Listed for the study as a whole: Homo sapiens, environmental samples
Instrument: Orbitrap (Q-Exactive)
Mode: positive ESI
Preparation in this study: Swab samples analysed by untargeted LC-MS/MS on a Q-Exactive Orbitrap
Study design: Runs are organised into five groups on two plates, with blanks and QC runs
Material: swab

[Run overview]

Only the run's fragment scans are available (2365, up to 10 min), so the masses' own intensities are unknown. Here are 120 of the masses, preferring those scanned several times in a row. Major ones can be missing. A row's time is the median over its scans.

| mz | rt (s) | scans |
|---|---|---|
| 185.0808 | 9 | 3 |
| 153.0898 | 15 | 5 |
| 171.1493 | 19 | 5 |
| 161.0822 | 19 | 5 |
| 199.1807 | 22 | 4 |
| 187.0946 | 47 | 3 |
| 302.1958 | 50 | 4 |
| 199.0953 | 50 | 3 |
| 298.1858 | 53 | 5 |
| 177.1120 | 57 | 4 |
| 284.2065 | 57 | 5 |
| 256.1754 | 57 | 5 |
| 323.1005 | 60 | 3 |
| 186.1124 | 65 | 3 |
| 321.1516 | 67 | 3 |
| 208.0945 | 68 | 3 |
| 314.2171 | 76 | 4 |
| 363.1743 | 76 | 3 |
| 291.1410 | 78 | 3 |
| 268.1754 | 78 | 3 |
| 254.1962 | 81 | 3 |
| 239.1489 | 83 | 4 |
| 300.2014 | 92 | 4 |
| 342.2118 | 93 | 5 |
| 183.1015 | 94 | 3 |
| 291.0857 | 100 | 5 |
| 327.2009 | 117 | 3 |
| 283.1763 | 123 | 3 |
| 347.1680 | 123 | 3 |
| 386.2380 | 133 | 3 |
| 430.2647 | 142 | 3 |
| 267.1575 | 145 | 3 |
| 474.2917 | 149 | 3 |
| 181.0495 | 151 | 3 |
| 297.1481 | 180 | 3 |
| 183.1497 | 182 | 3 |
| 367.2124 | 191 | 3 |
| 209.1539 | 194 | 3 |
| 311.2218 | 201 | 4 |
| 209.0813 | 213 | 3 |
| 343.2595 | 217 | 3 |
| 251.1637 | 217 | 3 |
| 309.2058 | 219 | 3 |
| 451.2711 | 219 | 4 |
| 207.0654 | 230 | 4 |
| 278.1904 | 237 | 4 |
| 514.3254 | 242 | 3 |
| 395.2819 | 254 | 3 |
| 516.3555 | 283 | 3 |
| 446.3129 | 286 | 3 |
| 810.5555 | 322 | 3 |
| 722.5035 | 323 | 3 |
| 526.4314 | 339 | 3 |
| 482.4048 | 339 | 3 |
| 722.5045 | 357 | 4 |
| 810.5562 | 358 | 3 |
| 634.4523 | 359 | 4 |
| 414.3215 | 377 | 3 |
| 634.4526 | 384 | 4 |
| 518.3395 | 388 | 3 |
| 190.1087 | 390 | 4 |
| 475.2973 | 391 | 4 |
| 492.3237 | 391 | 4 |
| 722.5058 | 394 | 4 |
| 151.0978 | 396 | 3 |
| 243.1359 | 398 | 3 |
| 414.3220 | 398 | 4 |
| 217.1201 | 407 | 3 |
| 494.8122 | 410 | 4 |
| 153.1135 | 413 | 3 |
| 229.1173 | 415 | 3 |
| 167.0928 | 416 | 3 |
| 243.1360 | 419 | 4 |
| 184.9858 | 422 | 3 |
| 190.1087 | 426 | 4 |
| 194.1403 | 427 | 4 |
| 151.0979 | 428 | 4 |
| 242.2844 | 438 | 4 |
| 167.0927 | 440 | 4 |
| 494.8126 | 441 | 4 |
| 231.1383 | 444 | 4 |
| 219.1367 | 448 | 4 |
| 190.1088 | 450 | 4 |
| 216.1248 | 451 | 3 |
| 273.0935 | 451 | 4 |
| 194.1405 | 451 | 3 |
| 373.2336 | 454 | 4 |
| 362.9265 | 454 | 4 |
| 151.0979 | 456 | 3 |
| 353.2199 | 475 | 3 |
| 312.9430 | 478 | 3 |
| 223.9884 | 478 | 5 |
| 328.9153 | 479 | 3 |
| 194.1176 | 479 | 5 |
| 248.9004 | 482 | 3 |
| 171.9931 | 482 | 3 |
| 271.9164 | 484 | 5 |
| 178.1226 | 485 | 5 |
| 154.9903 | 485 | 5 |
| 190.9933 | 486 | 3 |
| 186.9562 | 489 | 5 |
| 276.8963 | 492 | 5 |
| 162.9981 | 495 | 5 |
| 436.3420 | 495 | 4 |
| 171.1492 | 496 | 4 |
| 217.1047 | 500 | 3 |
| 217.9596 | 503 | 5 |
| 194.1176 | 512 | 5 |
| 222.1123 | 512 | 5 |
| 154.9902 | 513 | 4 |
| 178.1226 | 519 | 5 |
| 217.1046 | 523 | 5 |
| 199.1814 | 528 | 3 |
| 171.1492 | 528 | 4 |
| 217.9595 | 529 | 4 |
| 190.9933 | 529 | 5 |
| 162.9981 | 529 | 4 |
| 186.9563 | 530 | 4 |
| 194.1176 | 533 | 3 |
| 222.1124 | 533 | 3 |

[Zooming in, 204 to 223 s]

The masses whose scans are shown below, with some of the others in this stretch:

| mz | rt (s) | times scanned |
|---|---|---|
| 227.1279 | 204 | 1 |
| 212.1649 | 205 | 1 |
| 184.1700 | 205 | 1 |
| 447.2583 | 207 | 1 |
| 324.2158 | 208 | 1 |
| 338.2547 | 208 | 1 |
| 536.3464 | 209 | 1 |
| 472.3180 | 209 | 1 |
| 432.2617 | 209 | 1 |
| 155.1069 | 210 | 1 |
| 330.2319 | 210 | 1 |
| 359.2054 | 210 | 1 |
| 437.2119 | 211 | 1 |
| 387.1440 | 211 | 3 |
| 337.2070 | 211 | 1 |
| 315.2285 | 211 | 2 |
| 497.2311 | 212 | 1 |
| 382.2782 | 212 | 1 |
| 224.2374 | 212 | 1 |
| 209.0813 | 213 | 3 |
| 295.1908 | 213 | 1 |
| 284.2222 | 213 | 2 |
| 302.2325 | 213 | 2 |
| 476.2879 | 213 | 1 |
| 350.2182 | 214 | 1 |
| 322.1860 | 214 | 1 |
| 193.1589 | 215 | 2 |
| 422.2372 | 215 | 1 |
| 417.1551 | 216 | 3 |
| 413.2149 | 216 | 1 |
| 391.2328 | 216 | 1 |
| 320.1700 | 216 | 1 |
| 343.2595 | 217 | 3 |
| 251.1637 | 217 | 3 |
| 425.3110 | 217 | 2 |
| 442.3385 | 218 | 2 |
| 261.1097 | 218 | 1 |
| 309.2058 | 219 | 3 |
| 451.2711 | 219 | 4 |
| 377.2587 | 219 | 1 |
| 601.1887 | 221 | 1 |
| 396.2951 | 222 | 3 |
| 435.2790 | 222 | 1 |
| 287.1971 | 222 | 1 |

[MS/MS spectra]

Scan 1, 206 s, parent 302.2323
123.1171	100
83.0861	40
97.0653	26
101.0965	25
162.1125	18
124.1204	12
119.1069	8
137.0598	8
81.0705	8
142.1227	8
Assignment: Composition C16H32NO4+; not identified further. (p = 0.99).
Peak assignments: m/z 81.0705 C6H9+; m/z 83.0861 C6H11+; m/z 97.0653 C6H9O+; m/z 101.0965 C6H13O+; m/z 119.1069 C6H15O2+; m/z 123.1171 C9H15+; m/z 137.0598 C8H9O2+; m/z 162.1125 C7H16NO3+

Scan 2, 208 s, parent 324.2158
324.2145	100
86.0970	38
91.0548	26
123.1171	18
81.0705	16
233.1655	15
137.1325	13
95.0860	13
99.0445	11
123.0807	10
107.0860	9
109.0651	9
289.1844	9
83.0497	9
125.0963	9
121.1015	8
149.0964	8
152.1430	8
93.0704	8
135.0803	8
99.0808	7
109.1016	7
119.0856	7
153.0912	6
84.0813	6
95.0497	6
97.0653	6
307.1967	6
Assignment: Ranked ion formulas (unconfirmed): C18H30NO4+, score 0.43. Low-mass fragments fit 152.1430 C10H18N+, 149.0964 C10H13O+, 137.1325 C10H17+, 125.0963 C8H13O+, 123.1171 C9H15+, 123.0807 C8H11O+, 121.1015 C9H13+, 119.0856 C9H11+, 109.1016 C8H13+, 109.0651 C7H9O+, 107.0860 C8H11+, 99.0808 C6H11O+, 99.0445 C5H7O2+, 97.0653 C6H9O+, 95.0860 C7H11+, 95.0497 C6H7O+, 93.0704 C7H9+, 91.0548 C7H7+, 86.0970 C5H12N+, 84.0813 C5H10N+, 83.0497 C5H7O+, 81.0705 C6H9+. Often a marker: 91.0548 (benzyl or tropylium), 86.0970 (leucine or isoleucine immonium), 84.0813 (lysine or pipecolate immonium); isomers are possible.

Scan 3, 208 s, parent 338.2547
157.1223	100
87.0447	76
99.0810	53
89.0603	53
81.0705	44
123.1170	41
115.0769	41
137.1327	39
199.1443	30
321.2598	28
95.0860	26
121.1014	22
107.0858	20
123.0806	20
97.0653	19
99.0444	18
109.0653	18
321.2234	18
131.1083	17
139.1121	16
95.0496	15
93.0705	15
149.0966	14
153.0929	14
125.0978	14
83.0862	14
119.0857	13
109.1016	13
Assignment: Low-mass fragments fit 137.1327 C10H17+, 123.1170 C9H15+, 123.0806 C8H11O+, 121.1014 C9H13+, 119.0857 C9H11+, 109.1016 C8H13+, 109.0653 C7H9O+, 107.0858 C8H11+, 99.0810 C6H11O+, 99.0444 C5H7O2+, 97.0653 C6H9O+, 95.0860 C7H11+, 95.0496 C6H7O+, 93.0705 C7H9+, 89.0603 C4H9O2+, 87.0447 C4H7O2+, 83.0862 C6H11+, 81.0705 C6H9+. Often a marker: 89.0603 (polyethylene glycol unit); isomers are possible.

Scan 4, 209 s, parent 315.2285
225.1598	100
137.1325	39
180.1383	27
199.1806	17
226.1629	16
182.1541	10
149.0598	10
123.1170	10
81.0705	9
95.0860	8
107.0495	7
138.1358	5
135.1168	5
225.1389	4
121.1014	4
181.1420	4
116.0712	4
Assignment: Ranked ion formulas (unconfirmed): C16H31N2O4+, score 0.21. Low-mass fragments fit 137.1325 C10H17+, 123.1170 C9H15+, 107.0495 C7H7O+, 95.0860 C7H11+, 81.0705 C6H9+.

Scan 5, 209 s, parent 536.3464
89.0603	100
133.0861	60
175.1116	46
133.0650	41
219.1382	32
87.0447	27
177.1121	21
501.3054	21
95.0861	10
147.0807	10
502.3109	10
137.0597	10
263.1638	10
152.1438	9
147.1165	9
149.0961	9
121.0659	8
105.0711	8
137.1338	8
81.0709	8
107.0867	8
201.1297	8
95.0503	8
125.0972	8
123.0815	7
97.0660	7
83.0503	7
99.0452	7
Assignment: Low-mass fragments fit 152.1438 C10H18N+, 147.1165 C11H15+, 95.0861 C7H11+, 89.0603 C4H9O2+, 87.0447 C4H7O2+. Often a marker: 89.0603 (polyethylene glycol unit); isomers are possible.

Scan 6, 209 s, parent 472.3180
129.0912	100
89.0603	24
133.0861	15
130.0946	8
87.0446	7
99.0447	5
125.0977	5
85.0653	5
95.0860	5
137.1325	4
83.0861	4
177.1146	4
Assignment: Ranked ion formulas (unconfirmed): C25H47NO5P+, score 0.16. Low-mass fragments fit 129.0912 C7H13O2+, 99.0447 C5H7O2+, 89.0603 C4H9O2+, 87.0446 C4H7O2+. Often a marker: 89.0603 (polyethylene glycol unit); isomers are possible.

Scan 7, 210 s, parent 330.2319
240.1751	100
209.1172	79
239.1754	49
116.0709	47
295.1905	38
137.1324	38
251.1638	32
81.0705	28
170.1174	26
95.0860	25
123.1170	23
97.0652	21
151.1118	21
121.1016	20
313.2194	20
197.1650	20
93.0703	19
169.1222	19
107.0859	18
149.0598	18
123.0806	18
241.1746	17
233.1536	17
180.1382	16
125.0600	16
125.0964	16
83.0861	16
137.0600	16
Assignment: Low-mass fragments fit 151.1118 C10H15O+, 137.1324 C10H17+, 125.0964 C8H13O+, 125.0600 C7H9O2+, 123.1170 C9H15+, 123.0806 C8H11O+, 121.1016 C9H13+, 116.0709 C5H10NO2+, 107.0859 C8H11+, 97.0652 C6H9O+, 95.0860 C7H11+, 93.0703 C7H9+, 83.0861 C6H11+, 81.0705 C6H9+.

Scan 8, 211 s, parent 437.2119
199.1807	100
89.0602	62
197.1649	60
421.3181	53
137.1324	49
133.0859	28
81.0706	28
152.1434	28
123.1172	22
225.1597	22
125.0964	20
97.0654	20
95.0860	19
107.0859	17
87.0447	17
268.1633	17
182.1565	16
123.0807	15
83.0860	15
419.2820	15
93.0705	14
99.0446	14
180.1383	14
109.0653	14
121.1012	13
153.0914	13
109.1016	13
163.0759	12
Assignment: Ranked ion formulas (unconfirmed): C18H33N2O10+, score 0.09. Low-mass fragments fit 152.1434 C10H18N+, 137.1324 C10H17+, 125.0964 C8H13O+, 123.1172 C9H15+, 123.0807 C8H11O+, 121.1012 C9H13+, 109.1016 C8H13+, 109.0653 C7H9O+, 107.0859 C8H11+, 99.0446 C5H7O2+, 97.0654 C6H9O+, 95.0860 C7H11+, 93.0705 C7H9+, 89.0602 C4H9O2+, 87.0447 C4H7O2+, 83.0860 C6H11+, 81.0706 C6H9+. Often a marker: 89.0602 (polyethylene glycol unit); isomers are possible.

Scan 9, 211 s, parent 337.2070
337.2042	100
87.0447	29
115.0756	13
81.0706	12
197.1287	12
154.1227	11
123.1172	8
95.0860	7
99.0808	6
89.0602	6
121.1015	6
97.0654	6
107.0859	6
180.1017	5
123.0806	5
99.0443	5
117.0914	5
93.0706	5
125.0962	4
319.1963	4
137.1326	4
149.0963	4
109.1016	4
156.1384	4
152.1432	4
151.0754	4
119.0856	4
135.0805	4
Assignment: Mass differences fit H2O to 319.1963. Low-mass fragments fit 156.1384 C9H18NO+, 154.1227 C9H16NO+, 152.1432 C10H18N+, 137.1326 C10H17+, 135.0805 C9H11O+, 125.0962 C8H13O+, 123.1172 C9H15+, 123.0806 C8H11O+, 121.1015 C9H13+, 119.0856 C9H11+, 117.0914 C6H13O2+, 115.0756 C6H11O2+, 109.1016 C8H13+, 107.0859 C8H11+, 99.0808 C6H11O+, 99.0443 C5H7O2+, 97.0654 C6H9O+, 95.0860 C7H11+, 93.0706 C7H9+, 89.0602 C4H9O2+, 87.0447 C4H7O2+, 81.0706 C6H9+. Often a marker: 89.0602 (polyethylene glycol unit); isomers are possible.

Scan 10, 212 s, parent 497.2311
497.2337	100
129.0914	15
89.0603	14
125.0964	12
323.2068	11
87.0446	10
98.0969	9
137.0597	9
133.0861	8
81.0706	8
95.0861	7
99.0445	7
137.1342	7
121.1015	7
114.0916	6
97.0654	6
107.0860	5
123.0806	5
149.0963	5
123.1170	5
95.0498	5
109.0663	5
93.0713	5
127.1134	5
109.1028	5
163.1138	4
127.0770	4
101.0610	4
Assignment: Ranked ion formulas (unconfirmed): C24H37N2O7S+, score 0.40. Low-mass fragments fit 149.0963 C10H13O+, 129.0914 C7H13O2+, 125.0964 C8H13O+, 123.1170 C9H15+, 123.0806 C8H11O+, 121.1015 C9H13+, 114.0916 C6H12NO+, 107.0860 C8H11+, 99.0445 C5H7O2+, 98.0969 C6H12N+, 97.0654 C6H9O+, 95.0861 C7H11+, 95.0498 C6H7O+, 89.0603 C4H9O2+, 87.0446 C4H7O2+, 81.0706 C6H9+. Often a marker: 89.0603 (polyethylene glycol unit); isomers are possible.

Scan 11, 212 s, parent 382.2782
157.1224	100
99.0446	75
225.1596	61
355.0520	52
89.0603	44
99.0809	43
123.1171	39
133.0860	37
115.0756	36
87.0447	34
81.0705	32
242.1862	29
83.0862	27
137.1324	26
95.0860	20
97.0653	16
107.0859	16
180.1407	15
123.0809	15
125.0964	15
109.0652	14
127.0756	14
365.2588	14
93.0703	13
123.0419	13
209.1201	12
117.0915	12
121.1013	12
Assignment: Low-mass fragments fit 157.1224 C9H17O2+, 137.1324 C10H17+, 127.0756 C7H11O2+, 125.0964 C8H13O+, 123.1171 C9H15+, 123.0809 C8H11O+, 121.1013 C9H13+, 117.0915 C6H13O2+, 115.0756 C6H11O2+, 109.0652 C7H9O+, 107.0859 C8H11+, 99.0809 C6H11O+, 99.0446 C5H7O2+, 97.0653 C6H9O+, 95.0860 C7H11+, 93.0703 C7H9+, 89.0603 C4H9O2+, 87.0447 C4H7O2+, 83.0862 C6H11+, 81.0705 C6H9+. Often a marker: 89.0603 (polyethylene glycol unit); isomers are possible.

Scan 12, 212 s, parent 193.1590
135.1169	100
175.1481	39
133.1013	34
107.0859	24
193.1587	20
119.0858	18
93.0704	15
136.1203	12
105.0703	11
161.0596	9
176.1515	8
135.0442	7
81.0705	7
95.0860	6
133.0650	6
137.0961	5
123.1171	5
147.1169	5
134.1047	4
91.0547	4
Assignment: Likely formula C13H20O ([M+H]+, ion C13H21O+). (p = 0.80).
Structure candidates for C13H20O [M+H]+, most likely first: 0.05 Ionone, CC(=O)C=CC1C(C)=CCCC1(C)C; 0.05 1-(3-methyl-6-prop-1-en-2-ylcyclohex-2-en-1-yl)propan-2-one, C=C(C)C1CCC(C)=CC1CC(C)=O; 0.04 pseudoionone, CC(=O)C=CC=C(C)CCC=C(C)C; 0.86 something else
Peak assignments: m/z 81.0705 C6H9+; m/z 91.0547 C7H7+; m/z 93.0704 C7H9+; m/z 95.0860 C7H11+ (loss of C6H10O); m/z 105.0703 C8H9+ (loss of C5H12O); m/z 107.0859 C8H11+ (loss of C5H10O); m/z 119.0858 C9H11+ (loss of C4H10O); m/z 123.1171 C9H15+ (loss of C4H6O); m/z 135.1169 C10H15+ (loss of C3H6O); m/z 137.0961 C9H13O+ (loss of C4H8); m/z 147.1169 C11H15+ (loss of C2H6O); m/z 175.1481 C13H19+ (loss of H2O); m/z 193.1587 C13H21O+ (precursor)

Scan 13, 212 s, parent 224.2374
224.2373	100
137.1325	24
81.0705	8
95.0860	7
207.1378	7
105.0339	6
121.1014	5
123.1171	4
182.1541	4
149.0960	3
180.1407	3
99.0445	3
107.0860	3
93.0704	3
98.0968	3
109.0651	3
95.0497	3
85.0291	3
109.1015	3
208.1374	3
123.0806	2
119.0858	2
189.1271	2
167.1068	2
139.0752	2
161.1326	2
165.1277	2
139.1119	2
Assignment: Tentative composition C15H30N+. (p = 0.84).
Peak assignments: m/z 81.0705 C6H9+; m/z 93.0704 C7H9+; m/z 95.0860 C7H11+; m/z 98.0968 C6H12N+; m/z 107.0860 C8H11+; m/z 109.1015 C8H13+; m/z 121.1014 C9H13+; m/z 123.1171 C9H15+; m/z 137.1325 C10H17+ (loss of C5H13N); m/z 224.2373 C15H30N+ (precursor)

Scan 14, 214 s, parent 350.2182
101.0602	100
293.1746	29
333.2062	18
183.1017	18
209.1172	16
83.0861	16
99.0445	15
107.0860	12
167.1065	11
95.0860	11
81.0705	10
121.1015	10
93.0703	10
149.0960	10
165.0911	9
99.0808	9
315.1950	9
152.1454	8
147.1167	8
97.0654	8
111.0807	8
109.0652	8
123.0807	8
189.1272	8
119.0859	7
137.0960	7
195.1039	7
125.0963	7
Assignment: Ranked ion formulas (unconfirmed): C16H32NO7+, score 0.10. Low-mass fragments fit 147.1167 C11H15+, 125.0963 C8H13O+, 123.0807 C8H11O+, 121.1015 C9H13+, 119.0859 C9H11+, 111.0807 C7H11O+, 109.0652 C7H9O+, 107.0860 C8H11+, 101.0602 C5H9O2+, 99.0808 C6H11O+, 99.0445 C5H7O2+, 97.0654 C6H9O+, 95.0860 C7H11+, 93.0703 C7H9+, 83.0861 C6H11+, 81.0705 C6H9+.

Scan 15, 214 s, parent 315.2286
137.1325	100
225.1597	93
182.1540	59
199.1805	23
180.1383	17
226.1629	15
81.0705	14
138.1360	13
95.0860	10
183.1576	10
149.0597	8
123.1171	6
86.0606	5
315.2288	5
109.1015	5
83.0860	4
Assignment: Ranked ion formulas (unconfirmed): C16H31N2O4+, score 0.26. Low-mass fragments fit 137.1325 C10H17+, 123.1171 C9H15+, 95.0860 C7H11+, 81.0705 C6H9+.

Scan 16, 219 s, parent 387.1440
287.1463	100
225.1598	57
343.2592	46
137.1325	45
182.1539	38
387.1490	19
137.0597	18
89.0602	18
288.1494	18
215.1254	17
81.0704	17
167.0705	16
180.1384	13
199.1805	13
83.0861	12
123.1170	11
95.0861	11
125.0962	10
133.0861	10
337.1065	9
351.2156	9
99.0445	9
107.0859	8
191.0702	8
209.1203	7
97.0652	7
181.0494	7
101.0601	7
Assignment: Composition C21H23O7+; not identified further. A better scan would help confirm this. Much of the strong signal is not assigned to this ion.

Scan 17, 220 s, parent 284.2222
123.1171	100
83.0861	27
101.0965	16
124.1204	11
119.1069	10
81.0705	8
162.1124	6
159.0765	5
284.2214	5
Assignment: Composition C16H30NO3+; not identified further. (p = 0.98).
Peak assignments: m/z 81.0705 C6H9+; m/z 83.0861 C6H11+; m/z 101.0965 C6H13O+; m/z 119.1069 C6H15O2+; m/z 123.1171 C9H15+; m/z 162.1124 C7H16NO3+; m/z 284.2214 C16H30NO3+ (precursor)

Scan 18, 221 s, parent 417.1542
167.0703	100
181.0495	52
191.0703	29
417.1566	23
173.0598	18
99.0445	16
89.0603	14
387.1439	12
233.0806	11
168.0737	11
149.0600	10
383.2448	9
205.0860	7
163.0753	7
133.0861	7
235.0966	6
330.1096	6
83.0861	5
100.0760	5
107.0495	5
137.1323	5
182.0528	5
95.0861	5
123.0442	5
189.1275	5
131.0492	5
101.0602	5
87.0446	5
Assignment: Tentatively Ciwujiatone, COc1cc(C(=O)C2COC(c3cc(OC)c(O)c(OC)c3)C2CO)cc(OC)c1O (C22H26O9, [M+H-H2O]+). (p = 0.54). Class: Furanoid lignans.
Structure candidates for C22H26O9 [M+H-H2O]+, most likely first: 0.54 Ciwujiatone, COc1cc(C(=O)C2COC(c3cc(OC)c(O)c(OC)c3)C2CO)cc(OC)c1O; 0.03 COc1cc(C2OCC3C2COC3(O)c2cc(OC)c(O)c(OC)c2)cc(OC)c1O (in silico); 0.43 something else
Peak assignments: m/z 83.0861 C6H11+; m/z 87.0446 C4H7O2+; m/z 89.0603 C4H9O2+; m/z 95.0861 C7H11+; m/z 99.0445 C5H7O2+; m/z 101.0602 C5H9O2+; m/z 107.0495 C7H7O+; m/z 123.0442 C7H7O2+; m/z 131.0492 C9H7O+; m/z 137.1323 C10H17+; m/z 149.0600 C9H9O2+; m/z 163.0753 C10H11O2+; m/z 167.0703 C9H11O3+; m/z 173.0598 C11H9O2+; m/z 181.0495 C9H9O4+; m/z 189.1275 C13H17O+; m/z 191.0703 C11H11O3+; m/z 205.0860 C12H13O3+; m/z 233.0806 C13H13O4+; m/z 235.0966 C13H15O4+; m/z 387.1439 C21H23O7+ (loss of CH2O); m/z 417.1566 C22H25O8+ (precursor)

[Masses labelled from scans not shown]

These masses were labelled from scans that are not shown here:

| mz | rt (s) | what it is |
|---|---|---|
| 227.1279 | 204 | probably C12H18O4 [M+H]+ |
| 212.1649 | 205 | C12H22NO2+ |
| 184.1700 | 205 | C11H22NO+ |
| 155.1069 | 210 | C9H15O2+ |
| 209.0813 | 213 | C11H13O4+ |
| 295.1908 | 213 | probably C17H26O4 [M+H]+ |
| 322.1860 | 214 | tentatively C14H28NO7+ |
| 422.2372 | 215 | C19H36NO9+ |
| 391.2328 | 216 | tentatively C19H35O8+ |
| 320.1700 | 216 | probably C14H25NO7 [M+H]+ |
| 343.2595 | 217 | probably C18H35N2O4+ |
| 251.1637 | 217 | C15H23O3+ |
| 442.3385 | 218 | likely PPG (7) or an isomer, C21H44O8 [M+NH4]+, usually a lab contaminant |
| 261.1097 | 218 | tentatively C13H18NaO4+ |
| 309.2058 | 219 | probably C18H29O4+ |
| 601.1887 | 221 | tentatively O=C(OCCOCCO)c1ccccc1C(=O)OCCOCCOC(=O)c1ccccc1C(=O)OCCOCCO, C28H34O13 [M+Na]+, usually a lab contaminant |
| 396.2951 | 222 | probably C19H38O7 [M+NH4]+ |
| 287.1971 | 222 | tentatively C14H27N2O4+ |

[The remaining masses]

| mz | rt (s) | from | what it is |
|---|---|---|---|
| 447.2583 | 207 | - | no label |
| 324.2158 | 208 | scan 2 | no label |
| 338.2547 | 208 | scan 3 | no label |
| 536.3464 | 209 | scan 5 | no label |
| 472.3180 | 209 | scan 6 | no label |
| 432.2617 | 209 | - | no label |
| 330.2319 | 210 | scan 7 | no label |
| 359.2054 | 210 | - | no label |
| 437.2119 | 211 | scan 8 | no label |
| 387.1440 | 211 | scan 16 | probably C21H23O7+ (the spectrum may be mixed) |
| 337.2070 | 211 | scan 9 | no label |
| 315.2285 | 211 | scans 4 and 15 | no label |
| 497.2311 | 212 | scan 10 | no label |
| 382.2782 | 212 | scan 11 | no label |
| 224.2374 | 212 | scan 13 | tentatively C15H30N+ |
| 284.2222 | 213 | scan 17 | C16H30NO3+ |
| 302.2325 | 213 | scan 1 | C16H32NO4+ |
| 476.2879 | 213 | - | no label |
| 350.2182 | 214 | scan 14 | no label |
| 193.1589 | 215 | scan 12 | probably C13H20O [M+H]+ |
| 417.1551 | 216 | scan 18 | tentatively Ciwujiatone, C22H26O9 [M+H-H2O]+ |
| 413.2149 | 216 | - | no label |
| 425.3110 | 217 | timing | probably [M+H]+ of the molecule that gives 442.3385 (likely PPG (7) or an isomer), usually a lab contaminant |
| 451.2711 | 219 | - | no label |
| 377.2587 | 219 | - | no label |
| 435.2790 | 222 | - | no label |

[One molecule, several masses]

- At 218 s, 2 masses probably come from one molecule, likely PPG (7) or an isomer (C21H44O8), usually a lab contaminant: 442.3385 [M+NH4]+ and 425.3110 [M+H]+.